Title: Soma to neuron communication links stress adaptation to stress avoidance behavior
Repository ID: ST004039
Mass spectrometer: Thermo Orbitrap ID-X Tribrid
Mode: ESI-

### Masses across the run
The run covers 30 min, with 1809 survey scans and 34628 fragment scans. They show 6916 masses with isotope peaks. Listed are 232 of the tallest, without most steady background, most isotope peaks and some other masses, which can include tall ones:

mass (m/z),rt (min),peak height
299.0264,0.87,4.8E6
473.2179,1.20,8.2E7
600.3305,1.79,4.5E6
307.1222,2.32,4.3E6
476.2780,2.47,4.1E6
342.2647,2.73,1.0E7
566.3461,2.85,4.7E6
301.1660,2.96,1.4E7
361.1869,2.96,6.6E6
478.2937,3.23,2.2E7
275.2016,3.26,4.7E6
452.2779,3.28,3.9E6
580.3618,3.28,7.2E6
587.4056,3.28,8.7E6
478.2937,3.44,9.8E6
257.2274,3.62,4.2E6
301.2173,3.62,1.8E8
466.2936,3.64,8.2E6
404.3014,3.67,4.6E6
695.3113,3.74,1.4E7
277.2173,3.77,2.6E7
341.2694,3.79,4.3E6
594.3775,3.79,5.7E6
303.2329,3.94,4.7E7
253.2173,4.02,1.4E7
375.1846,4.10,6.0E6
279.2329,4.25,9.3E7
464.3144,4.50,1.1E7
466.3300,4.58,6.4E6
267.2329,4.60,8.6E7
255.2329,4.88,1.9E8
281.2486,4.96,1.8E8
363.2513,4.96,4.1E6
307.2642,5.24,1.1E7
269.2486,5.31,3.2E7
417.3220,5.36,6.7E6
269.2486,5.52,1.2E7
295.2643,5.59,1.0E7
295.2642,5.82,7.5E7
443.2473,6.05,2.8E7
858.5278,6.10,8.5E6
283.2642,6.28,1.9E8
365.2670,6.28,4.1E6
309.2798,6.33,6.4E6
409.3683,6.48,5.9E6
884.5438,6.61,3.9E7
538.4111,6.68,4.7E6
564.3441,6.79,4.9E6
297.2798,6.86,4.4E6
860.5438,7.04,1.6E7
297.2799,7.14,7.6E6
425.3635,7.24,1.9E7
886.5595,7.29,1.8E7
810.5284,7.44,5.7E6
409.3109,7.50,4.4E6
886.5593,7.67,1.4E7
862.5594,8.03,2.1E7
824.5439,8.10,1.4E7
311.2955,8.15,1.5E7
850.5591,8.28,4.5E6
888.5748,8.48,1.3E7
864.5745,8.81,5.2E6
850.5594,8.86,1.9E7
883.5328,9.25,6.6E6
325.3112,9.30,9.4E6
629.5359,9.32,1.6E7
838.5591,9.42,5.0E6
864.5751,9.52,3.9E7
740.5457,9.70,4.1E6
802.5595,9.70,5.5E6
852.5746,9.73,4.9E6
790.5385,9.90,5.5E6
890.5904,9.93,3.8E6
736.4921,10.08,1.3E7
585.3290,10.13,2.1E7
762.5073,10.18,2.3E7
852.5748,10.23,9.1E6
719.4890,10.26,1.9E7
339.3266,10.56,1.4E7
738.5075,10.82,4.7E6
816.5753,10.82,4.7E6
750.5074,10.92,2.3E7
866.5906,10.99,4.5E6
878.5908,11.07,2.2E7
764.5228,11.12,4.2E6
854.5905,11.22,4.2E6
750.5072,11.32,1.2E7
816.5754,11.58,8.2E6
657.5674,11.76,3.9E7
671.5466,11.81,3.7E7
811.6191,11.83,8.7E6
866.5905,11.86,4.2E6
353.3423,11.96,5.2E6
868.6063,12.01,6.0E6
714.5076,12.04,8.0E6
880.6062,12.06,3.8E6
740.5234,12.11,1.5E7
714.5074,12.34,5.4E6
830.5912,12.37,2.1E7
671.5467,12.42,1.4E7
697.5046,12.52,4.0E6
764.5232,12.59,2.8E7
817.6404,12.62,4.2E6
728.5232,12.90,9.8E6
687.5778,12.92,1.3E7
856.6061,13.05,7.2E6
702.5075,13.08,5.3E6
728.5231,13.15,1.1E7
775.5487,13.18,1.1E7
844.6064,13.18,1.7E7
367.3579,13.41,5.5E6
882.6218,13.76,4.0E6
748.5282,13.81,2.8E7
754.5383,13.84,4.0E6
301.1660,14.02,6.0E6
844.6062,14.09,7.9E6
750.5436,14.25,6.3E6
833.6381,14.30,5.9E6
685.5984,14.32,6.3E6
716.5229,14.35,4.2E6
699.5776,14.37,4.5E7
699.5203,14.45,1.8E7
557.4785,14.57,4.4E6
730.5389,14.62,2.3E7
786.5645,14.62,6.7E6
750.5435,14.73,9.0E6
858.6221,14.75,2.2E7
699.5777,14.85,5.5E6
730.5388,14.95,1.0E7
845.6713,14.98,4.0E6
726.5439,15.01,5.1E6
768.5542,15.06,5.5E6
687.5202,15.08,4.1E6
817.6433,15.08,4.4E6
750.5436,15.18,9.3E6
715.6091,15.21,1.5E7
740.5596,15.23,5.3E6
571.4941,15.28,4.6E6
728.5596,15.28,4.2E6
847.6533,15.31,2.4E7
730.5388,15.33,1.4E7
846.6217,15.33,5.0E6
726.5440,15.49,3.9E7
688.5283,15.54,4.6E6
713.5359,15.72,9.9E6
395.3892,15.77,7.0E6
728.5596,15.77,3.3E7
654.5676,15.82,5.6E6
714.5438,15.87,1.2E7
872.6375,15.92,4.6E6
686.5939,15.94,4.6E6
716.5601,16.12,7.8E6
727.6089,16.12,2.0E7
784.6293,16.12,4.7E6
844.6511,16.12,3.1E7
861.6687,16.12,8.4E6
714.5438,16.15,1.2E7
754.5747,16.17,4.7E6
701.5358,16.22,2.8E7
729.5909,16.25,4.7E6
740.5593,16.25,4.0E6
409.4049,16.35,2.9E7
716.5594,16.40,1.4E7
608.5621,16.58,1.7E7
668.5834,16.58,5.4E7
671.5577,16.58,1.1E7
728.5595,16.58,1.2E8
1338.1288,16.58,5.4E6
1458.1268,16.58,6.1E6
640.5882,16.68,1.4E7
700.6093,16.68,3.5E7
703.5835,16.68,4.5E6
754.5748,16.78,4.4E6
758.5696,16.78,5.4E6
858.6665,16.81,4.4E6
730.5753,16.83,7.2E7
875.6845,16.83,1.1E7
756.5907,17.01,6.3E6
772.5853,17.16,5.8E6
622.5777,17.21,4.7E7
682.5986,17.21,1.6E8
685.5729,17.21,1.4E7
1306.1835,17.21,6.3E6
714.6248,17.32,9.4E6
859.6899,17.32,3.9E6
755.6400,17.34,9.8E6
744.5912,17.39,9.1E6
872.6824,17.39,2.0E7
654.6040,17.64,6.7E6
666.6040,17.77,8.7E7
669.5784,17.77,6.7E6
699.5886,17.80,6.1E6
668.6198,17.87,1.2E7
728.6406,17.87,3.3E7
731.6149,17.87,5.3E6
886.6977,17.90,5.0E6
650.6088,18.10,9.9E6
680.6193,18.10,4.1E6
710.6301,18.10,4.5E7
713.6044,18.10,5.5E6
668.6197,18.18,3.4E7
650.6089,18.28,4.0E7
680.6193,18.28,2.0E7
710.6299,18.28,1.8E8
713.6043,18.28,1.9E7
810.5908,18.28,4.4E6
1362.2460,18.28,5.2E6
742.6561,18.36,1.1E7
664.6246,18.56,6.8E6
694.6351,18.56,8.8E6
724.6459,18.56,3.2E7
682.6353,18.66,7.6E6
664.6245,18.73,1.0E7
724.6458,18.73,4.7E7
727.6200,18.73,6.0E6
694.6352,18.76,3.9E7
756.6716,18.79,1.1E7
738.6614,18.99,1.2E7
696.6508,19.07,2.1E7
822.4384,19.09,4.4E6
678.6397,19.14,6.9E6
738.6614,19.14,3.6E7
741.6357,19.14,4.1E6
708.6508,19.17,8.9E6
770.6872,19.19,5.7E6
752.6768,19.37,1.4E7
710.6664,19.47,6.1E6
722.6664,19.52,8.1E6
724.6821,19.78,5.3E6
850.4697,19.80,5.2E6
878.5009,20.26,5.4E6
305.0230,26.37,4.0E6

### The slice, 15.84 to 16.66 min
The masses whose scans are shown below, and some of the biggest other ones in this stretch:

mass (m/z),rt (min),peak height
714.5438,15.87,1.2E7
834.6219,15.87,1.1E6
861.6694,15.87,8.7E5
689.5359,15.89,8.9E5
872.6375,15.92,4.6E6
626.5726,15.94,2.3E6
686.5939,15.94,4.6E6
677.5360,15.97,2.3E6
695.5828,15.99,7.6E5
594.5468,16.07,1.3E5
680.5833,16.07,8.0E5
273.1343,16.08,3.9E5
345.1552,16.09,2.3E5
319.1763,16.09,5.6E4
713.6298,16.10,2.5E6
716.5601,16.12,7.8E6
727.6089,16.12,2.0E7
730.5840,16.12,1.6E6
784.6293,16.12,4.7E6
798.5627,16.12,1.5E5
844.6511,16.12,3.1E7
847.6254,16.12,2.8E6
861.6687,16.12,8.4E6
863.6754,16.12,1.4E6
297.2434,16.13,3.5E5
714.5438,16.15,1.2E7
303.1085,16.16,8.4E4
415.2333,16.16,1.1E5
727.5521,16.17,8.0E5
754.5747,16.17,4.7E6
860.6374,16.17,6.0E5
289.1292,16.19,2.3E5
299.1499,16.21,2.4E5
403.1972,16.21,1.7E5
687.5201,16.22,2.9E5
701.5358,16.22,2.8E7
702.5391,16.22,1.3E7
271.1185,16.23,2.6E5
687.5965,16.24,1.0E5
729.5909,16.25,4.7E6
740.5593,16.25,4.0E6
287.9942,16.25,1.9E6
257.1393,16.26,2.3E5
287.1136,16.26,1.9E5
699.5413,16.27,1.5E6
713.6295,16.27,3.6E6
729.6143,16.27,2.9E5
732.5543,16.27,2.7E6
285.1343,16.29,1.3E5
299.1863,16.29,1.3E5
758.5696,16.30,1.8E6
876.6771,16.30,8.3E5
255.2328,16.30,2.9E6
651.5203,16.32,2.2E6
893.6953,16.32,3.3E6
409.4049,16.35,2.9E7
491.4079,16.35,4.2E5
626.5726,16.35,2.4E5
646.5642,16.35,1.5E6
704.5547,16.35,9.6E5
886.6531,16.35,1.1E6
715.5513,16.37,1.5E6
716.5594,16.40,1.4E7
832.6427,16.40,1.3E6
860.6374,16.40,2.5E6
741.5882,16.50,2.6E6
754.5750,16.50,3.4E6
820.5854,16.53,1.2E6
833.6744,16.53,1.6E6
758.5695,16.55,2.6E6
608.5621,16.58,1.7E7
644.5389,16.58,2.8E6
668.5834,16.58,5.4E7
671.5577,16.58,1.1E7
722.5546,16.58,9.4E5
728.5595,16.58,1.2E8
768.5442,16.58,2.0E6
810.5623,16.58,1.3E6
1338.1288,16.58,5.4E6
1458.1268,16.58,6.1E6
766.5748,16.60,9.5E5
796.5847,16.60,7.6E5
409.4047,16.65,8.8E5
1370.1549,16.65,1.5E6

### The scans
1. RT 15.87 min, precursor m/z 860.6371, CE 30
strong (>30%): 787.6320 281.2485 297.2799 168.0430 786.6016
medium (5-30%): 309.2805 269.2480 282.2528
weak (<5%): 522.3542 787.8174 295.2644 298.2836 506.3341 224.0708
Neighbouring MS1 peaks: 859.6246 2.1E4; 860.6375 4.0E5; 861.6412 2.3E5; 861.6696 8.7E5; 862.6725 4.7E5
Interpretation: [M+CH3COO]- of PC 18:1_19:0, C45H88NO8P (rule-based lipid annotation). Double-bond positions are not determined.
Assigned peaks:
  168.0430: C4H11NO4P-
  269.2480: C17H33O2-
  281.2485: C18H33O2-
  297.2799: C19H37O2-
  309.2805: C20H37O2-
  786.6016: C44H85NO8P- loss of C3H6O2

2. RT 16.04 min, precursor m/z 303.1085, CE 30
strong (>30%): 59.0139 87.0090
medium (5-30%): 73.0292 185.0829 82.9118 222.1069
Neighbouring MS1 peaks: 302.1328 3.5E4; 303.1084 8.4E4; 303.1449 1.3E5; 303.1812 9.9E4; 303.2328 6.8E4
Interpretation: Ion formula C13H19O8-; adduct and structure open. This scan alone may not settle the call. Estimated probability 0.97. The spectrum may be mixed.
Assigned peaks:
  59.0139: C2H3O2-
  73.0292: C3H5O2-
  87.0090: C3H3O3-
  185.0829: C9H13O4- loss of C4H6O4

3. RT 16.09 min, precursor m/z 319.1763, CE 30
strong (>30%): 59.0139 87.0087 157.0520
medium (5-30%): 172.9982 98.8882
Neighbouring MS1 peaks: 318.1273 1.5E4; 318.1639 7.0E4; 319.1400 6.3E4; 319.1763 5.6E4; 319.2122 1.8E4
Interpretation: Best ion formula, uncertain: C15H27O7-. Estimated probability 0.85. The spectrum may be mixed.
Assigned peaks:
  59.0139: C2H3O2-
  87.0087: C3H3O3-

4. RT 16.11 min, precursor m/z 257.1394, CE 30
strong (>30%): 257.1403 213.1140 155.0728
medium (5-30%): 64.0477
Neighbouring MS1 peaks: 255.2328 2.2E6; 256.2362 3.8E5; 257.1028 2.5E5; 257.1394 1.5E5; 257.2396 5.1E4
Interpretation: Best ion formula, uncertain: C13H21O5-. The spectrum may be mixed.

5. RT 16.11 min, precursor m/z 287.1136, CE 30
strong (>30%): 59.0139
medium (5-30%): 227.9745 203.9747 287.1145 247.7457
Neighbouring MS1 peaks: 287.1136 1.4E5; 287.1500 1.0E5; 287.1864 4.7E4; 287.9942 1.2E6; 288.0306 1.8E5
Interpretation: Best ion formula, uncertain: C13H19O7-. Estimated probability 0.56. The spectrum may be mixed.
Assigned peaks:
  59.0139: C2H3O2-
  287.1145: precursor

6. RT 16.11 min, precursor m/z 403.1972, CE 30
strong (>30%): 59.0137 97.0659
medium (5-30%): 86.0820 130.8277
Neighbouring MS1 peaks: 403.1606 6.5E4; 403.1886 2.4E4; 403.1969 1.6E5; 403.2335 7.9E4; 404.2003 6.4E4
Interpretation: Best ion formula, uncertain: C19H31O9-. Estimated probability 0.54. The spectrum may be mixed.
Assigned peaks:
  59.0137: C2H3O2-
  97.0659: C6H9O-

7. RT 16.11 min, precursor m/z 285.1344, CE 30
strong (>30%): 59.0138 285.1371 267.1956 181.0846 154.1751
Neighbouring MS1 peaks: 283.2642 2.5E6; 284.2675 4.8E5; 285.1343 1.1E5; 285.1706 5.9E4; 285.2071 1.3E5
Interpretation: Best ion formula, uncertain: C14H21O6-. This scan alone may not settle the call. The spectrum may be mixed.

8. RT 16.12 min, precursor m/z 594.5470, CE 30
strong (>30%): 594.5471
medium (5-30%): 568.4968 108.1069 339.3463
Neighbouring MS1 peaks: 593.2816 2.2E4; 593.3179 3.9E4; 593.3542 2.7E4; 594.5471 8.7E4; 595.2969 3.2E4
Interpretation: Ion formula C37H72NO4-; adduct and structure open. This scan alone may not settle the call.

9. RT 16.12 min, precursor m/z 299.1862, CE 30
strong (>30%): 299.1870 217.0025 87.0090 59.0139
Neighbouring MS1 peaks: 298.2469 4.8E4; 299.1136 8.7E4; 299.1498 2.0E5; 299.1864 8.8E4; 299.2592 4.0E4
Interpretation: Ion formula C16H27O5-; adduct and structure open. This scan alone may not settle the call. Estimated probability 0.90. The spectrum may be mixed.
Assigned peaks:
  59.0139: C2H3O2-
  87.0090: C3H3O3-
  299.1870: precursor

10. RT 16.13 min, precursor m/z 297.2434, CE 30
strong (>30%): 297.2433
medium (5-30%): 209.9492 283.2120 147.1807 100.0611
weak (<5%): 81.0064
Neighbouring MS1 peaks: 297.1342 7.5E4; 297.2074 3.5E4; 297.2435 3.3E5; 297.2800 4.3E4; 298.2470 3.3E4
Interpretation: Best ion formula, uncertain: C18H33O3-. This scan alone may not settle the call.

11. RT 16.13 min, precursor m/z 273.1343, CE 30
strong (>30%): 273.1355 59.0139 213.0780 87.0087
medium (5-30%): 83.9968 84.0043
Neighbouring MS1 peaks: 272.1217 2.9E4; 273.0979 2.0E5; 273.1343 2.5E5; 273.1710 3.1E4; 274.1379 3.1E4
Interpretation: Best ion formula, uncertain: C13H21O6-. Estimated probability 0.90.
Assigned peaks:
  59.0139: C2H3O2-
  87.0087: C3H3O3- loss of C10H18O3
  273.1355: precursor

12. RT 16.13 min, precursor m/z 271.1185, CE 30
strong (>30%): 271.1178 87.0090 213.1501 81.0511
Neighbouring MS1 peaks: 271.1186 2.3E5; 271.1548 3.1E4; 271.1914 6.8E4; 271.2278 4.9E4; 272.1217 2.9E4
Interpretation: Best ion formula, uncertain: C13H19O6-.

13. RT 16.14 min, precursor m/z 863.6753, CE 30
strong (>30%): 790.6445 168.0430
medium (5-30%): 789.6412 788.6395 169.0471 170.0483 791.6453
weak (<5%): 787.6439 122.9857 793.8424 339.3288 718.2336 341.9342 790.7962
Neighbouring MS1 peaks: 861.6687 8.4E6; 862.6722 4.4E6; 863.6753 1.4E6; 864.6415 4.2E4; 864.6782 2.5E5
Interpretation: Best ion formula, uncertain: C47H94N2O9P-. What was isolated is the M+2 isotope of that ion.

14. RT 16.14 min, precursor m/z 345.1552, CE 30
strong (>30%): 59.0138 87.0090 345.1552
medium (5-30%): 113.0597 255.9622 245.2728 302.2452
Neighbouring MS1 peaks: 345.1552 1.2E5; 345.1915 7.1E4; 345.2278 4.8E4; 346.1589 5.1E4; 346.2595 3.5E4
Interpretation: Not annotated. The spectrum may be mixed.

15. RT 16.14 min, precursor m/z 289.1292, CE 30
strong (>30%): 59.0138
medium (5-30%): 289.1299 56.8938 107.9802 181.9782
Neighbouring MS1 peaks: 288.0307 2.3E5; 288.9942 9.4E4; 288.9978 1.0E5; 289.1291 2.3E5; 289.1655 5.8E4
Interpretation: Best ion formula, uncertain: C13H21O7-. Estimated probability 0.83. The spectrum may be mixed.
Assigned peaks:
  59.0138: C2H3O2-
  289.1299: precursor

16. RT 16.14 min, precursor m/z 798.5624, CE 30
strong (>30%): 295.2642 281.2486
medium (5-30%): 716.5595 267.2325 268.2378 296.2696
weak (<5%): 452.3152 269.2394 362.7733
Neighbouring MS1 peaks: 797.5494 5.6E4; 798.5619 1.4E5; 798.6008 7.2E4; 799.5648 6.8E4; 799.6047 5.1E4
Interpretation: Best ion formula, uncertain: C44H81NO9P-. This ion alone may not settle the call. Estimated probability 0.58.
Assigned peaks:
  267.2325: C17H31O2-
  281.2486: C18H33O2-
  295.2642: C19H35O2-
  452.3152: C22H47NO6P-
  716.5595: C40H79NO7P- loss of C4H2O2

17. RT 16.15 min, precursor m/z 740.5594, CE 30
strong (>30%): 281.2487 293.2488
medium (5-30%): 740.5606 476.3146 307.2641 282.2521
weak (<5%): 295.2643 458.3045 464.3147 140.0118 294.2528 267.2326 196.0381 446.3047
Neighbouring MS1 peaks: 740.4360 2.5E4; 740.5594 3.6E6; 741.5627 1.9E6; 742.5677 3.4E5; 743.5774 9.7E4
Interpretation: Best ion formula, uncertain: C42H79NO7P-.
Assigned peaks:
  281.2487: C18H33O2-
  293.2488: C19H33O2-
  295.2643: C19H35O2-
  307.2641: C20H35O2-
  476.3146: C24H47NO6P-
  740.5606: precursor

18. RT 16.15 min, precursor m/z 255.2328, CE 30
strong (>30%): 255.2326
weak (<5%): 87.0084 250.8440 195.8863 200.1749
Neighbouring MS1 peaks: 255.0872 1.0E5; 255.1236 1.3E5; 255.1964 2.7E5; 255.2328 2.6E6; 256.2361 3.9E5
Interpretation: Best ion formula, uncertain: C16H31O2-. This scan alone may not settle the call.

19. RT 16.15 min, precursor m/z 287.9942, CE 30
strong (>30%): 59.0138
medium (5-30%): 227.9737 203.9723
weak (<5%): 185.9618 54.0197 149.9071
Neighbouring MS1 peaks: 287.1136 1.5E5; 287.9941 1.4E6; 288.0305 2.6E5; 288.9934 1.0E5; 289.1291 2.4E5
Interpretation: Mass differences fit C2H4O2 to 227.9737. Candidate ion formulas, none certain: C8H8N3O5P2- 0.39.

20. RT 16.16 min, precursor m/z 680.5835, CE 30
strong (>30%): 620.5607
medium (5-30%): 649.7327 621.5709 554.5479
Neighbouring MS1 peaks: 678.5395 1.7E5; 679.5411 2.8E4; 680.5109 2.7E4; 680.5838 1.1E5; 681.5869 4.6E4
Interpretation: A weak lead: Cer 39:2;O3, C39H75NO4, [M+CH3COO]-. Estimated probability 0.62.
Assigned peaks:
  620.5607: C39H74NO4- loss of C2H4O2

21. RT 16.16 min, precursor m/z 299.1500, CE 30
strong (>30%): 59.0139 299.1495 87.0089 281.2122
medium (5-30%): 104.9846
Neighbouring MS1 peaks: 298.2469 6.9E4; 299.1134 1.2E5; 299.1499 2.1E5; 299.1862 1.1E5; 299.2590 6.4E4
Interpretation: Ion formula C15H23O6-; adduct and structure open. This scan alone may not settle the call. Estimated probability 0.95. The spectrum may be mixed.
Assigned peaks:
  59.0139: C2H3O2-
  87.0089: C3H3O3-
  299.1495: precursor

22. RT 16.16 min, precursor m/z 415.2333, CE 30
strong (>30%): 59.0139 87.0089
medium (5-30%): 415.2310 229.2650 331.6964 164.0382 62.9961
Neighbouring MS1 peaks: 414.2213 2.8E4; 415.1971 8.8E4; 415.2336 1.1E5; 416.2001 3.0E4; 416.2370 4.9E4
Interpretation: Best ion formula, uncertain: C21H35O8-. Estimated probability 0.65. The spectrum may be mixed.
Assigned peaks:
  59.0139: C2H3O2-
  87.0089: C3H3O3-
  415.2310: precursor

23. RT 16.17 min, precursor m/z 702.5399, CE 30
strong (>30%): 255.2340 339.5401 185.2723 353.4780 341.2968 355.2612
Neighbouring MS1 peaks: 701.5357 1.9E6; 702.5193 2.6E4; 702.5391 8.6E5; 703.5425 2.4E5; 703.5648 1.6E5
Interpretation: Best ion formula, uncertain: C43H73O7-. What was isolated is the M+1 isotope of that ion.

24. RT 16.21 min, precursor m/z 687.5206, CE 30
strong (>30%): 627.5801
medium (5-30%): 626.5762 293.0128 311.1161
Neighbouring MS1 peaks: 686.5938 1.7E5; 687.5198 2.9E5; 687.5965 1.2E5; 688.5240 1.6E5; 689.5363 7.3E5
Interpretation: Reads as inorganic or metal-containing ion. Estimated probability 0.65.

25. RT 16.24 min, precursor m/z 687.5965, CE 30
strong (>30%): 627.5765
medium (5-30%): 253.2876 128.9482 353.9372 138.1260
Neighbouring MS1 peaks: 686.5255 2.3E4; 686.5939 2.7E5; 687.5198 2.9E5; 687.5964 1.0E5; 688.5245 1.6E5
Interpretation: Ion formula C40H80NO7-; adduct and structure open. What was isolated is the M+1 isotope of that ion. The spectrum may be mixed.

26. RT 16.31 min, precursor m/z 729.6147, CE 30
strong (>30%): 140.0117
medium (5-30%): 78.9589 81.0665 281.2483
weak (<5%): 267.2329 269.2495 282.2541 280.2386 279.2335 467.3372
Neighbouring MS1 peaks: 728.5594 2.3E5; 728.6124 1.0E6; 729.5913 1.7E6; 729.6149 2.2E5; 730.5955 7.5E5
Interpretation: Candidate ion formulas, none certain: C43H86O6P- 0.65. Assuming C43H86O6P-: assigned ions: 281.2483 C18H33O2-, 269.2495 C17H33O2-, 267.2329 C17H31O2-, 78.9589 O3P-. The spectrum may be mixed.

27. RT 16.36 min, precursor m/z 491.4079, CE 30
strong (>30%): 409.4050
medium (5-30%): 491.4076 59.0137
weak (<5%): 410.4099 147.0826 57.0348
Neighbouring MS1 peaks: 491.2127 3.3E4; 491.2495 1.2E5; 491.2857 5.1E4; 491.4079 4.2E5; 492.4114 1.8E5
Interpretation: Unassigned.

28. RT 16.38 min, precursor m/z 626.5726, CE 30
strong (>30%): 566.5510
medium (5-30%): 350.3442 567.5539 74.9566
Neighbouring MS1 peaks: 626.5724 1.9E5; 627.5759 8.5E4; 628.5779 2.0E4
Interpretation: Likely the lipid Cer 36:0;O2 (C36H73NO3, [M+CH3COO]-). Estimated probability 0.81.
Assigned peaks:
  566.5510: C36H72NO3- loss of C2H4O2

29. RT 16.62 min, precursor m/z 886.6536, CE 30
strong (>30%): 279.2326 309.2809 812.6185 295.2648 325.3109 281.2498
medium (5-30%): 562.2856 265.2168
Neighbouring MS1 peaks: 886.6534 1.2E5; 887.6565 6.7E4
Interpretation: [M+CH3COO]- of PC 39:2, C47H90NO8P (rule-based lipid annotation).
Assigned peaks:
  265.2168: C17H29O2-
  279.2326: C18H31O2-
  295.2648: C19H35O2-
  309.2809: C20H37O2-
  325.3109: C21H41O2-
  812.6185: C46H87NO8P- loss of C3H6O2

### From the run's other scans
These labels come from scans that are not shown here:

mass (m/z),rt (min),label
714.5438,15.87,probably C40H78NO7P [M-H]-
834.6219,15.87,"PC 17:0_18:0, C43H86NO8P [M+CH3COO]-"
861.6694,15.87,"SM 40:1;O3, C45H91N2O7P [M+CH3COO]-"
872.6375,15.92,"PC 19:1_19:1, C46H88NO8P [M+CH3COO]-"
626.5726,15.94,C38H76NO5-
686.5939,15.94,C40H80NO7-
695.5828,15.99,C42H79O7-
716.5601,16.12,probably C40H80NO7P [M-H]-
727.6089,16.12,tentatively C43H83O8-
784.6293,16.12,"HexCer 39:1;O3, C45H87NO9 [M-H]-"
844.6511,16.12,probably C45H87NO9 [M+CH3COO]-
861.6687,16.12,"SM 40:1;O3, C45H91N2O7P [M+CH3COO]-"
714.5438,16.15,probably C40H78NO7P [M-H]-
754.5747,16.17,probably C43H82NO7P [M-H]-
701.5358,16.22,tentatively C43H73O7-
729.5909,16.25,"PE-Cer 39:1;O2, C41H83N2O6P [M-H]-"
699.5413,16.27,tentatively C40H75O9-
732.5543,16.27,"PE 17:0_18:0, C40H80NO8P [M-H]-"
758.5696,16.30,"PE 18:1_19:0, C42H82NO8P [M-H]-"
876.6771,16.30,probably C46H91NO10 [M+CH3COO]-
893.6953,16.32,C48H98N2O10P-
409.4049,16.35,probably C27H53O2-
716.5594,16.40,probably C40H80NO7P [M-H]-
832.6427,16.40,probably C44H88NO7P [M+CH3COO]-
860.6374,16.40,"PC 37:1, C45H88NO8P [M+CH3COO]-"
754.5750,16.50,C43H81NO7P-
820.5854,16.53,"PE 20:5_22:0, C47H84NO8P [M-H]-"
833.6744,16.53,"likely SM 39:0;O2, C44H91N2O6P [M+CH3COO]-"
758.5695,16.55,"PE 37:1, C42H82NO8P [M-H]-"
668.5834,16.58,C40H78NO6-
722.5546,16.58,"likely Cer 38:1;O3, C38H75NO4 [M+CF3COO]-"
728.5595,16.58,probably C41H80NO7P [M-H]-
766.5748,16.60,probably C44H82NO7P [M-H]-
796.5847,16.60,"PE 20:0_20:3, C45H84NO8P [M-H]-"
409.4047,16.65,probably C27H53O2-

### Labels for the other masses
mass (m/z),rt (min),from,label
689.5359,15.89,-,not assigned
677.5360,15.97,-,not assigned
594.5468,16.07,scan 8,probably C37H72NO4-
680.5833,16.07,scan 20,"tentatively Cer 39:2;O3, C39H75NO4 [M+CH3COO]-"
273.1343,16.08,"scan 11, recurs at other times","tentatively C13H21O6- (perhaps background, or a peak's tail)"
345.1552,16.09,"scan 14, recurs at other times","not assigned (perhaps background, or a peak's tail)"
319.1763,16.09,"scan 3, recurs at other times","tentatively C15H27O7- (the spectrum may be mixed) (perhaps background, or a peak's tail)"
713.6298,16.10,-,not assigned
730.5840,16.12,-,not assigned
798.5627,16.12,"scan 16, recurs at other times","tentatively C44H81NO9P- (perhaps background, or a peak's tail)"
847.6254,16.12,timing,probably [M+NO3]- of the molecule that gives 784.6293 (HexCer 39:1;O3)
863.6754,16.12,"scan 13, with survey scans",probably an isotope peak of 861.6687
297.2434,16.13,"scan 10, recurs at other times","tentatively C18H33O3- (perhaps background, or a peak's tail)"
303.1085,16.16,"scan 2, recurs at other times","probably C13H19O8- (the spectrum may be mixed) (perhaps background, or a peak's tail)"
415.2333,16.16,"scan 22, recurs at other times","tentatively C21H35O8- (the spectrum may be mixed) (perhaps background, or a peak's tail)"
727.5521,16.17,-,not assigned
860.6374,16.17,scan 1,"PC 18:1_19:0, C45H88NO8P [M+CH3COO]-"
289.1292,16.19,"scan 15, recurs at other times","tentatively C13H21O7- (the spectrum may be mixed) (perhaps background, or a peak's tail)"
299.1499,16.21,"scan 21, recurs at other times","probably C15H23O6- (the spectrum may be mixed) (perhaps background, or a peak's tail)"
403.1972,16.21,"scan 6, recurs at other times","tentatively C19H31O9- (the spectrum may be mixed) (perhaps background, or a peak's tail)"
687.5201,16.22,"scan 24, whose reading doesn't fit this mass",not assigned
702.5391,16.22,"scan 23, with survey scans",probably an isotope peak of 701.5358
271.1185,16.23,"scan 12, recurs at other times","tentatively C13H19O6- (perhaps background, or a peak's tail)"
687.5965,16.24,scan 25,perhaps an isotope peak of C40H80NO7-
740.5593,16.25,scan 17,tentatively C42H79NO7P-
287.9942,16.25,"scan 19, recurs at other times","not assigned (perhaps background, or a peak's tail)"
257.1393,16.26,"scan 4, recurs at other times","tentatively C13H21O5- (the spectrum may be mixed) (perhaps background, or a peak's tail)"
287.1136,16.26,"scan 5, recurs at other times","tentatively C13H19O7- (the spectrum may be mixed) (perhaps background, or a peak's tail)"
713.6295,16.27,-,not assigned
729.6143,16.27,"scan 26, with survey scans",probably an isotope peak of 727.6089
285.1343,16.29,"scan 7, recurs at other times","tentatively C14H21O6- (the spectrum may be mixed) (perhaps background, or a peak's tail)"
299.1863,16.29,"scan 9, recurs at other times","probably C16H27O5- (the spectrum may be mixed) (perhaps background, or a peak's tail)"
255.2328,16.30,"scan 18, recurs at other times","tentatively C16H31O2- (perhaps background, or a peak's tail)"
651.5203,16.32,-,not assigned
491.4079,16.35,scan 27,not assigned
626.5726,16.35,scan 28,"likely Cer 36:0;O2, C36H73NO3 [M+CH3COO]-"
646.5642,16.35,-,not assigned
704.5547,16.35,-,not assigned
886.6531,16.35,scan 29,"PC 39:2, C47H90NO8P [M+CH3COO]-"
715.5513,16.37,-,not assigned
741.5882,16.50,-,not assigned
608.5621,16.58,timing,probably [M-H]- of the molecule that gives 722.5546 (likely Cer 38:1;O3)
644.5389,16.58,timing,probably [M+Cl]- of the molecule that gives 722.5546 (likely Cer 38:1;O3)
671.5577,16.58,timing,probably [M+NO3]- of the molecule that gives 722.5546 (likely Cer 38:1;O3)
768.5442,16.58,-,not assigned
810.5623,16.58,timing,probably [M-H+CH3COONa]- of the molecule that gives 728.5595 (C41H80NO7P)
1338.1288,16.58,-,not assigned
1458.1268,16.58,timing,probably [2M-H]- of the molecule that gives 728.5595 (C41H80NO7P)
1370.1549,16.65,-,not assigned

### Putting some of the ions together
- At 16.12 min, 2 masses probably come from one molecule, HexCer 39:1;O3 (C45H87NO9): 784.6293 [M-H]- and 847.6254 [M+NO3]-.
- At 16.58 min, 4 masses probably come from one molecule, likely Cer 38:1;O3 (C38H75NO4): 722.5546 [M+CF3COO]-, 608.5621 [M-H]-, 644.5389 [M+Cl]- and 671.5577 [M+NO3]-.
- At 16.58 min, 3 masses probably come from one molecule, C41H80NO7P: 728.5595 [M-H]-, 810.5623 [M-H+CH3COONa]- and 1458.1268 [2M-H]-.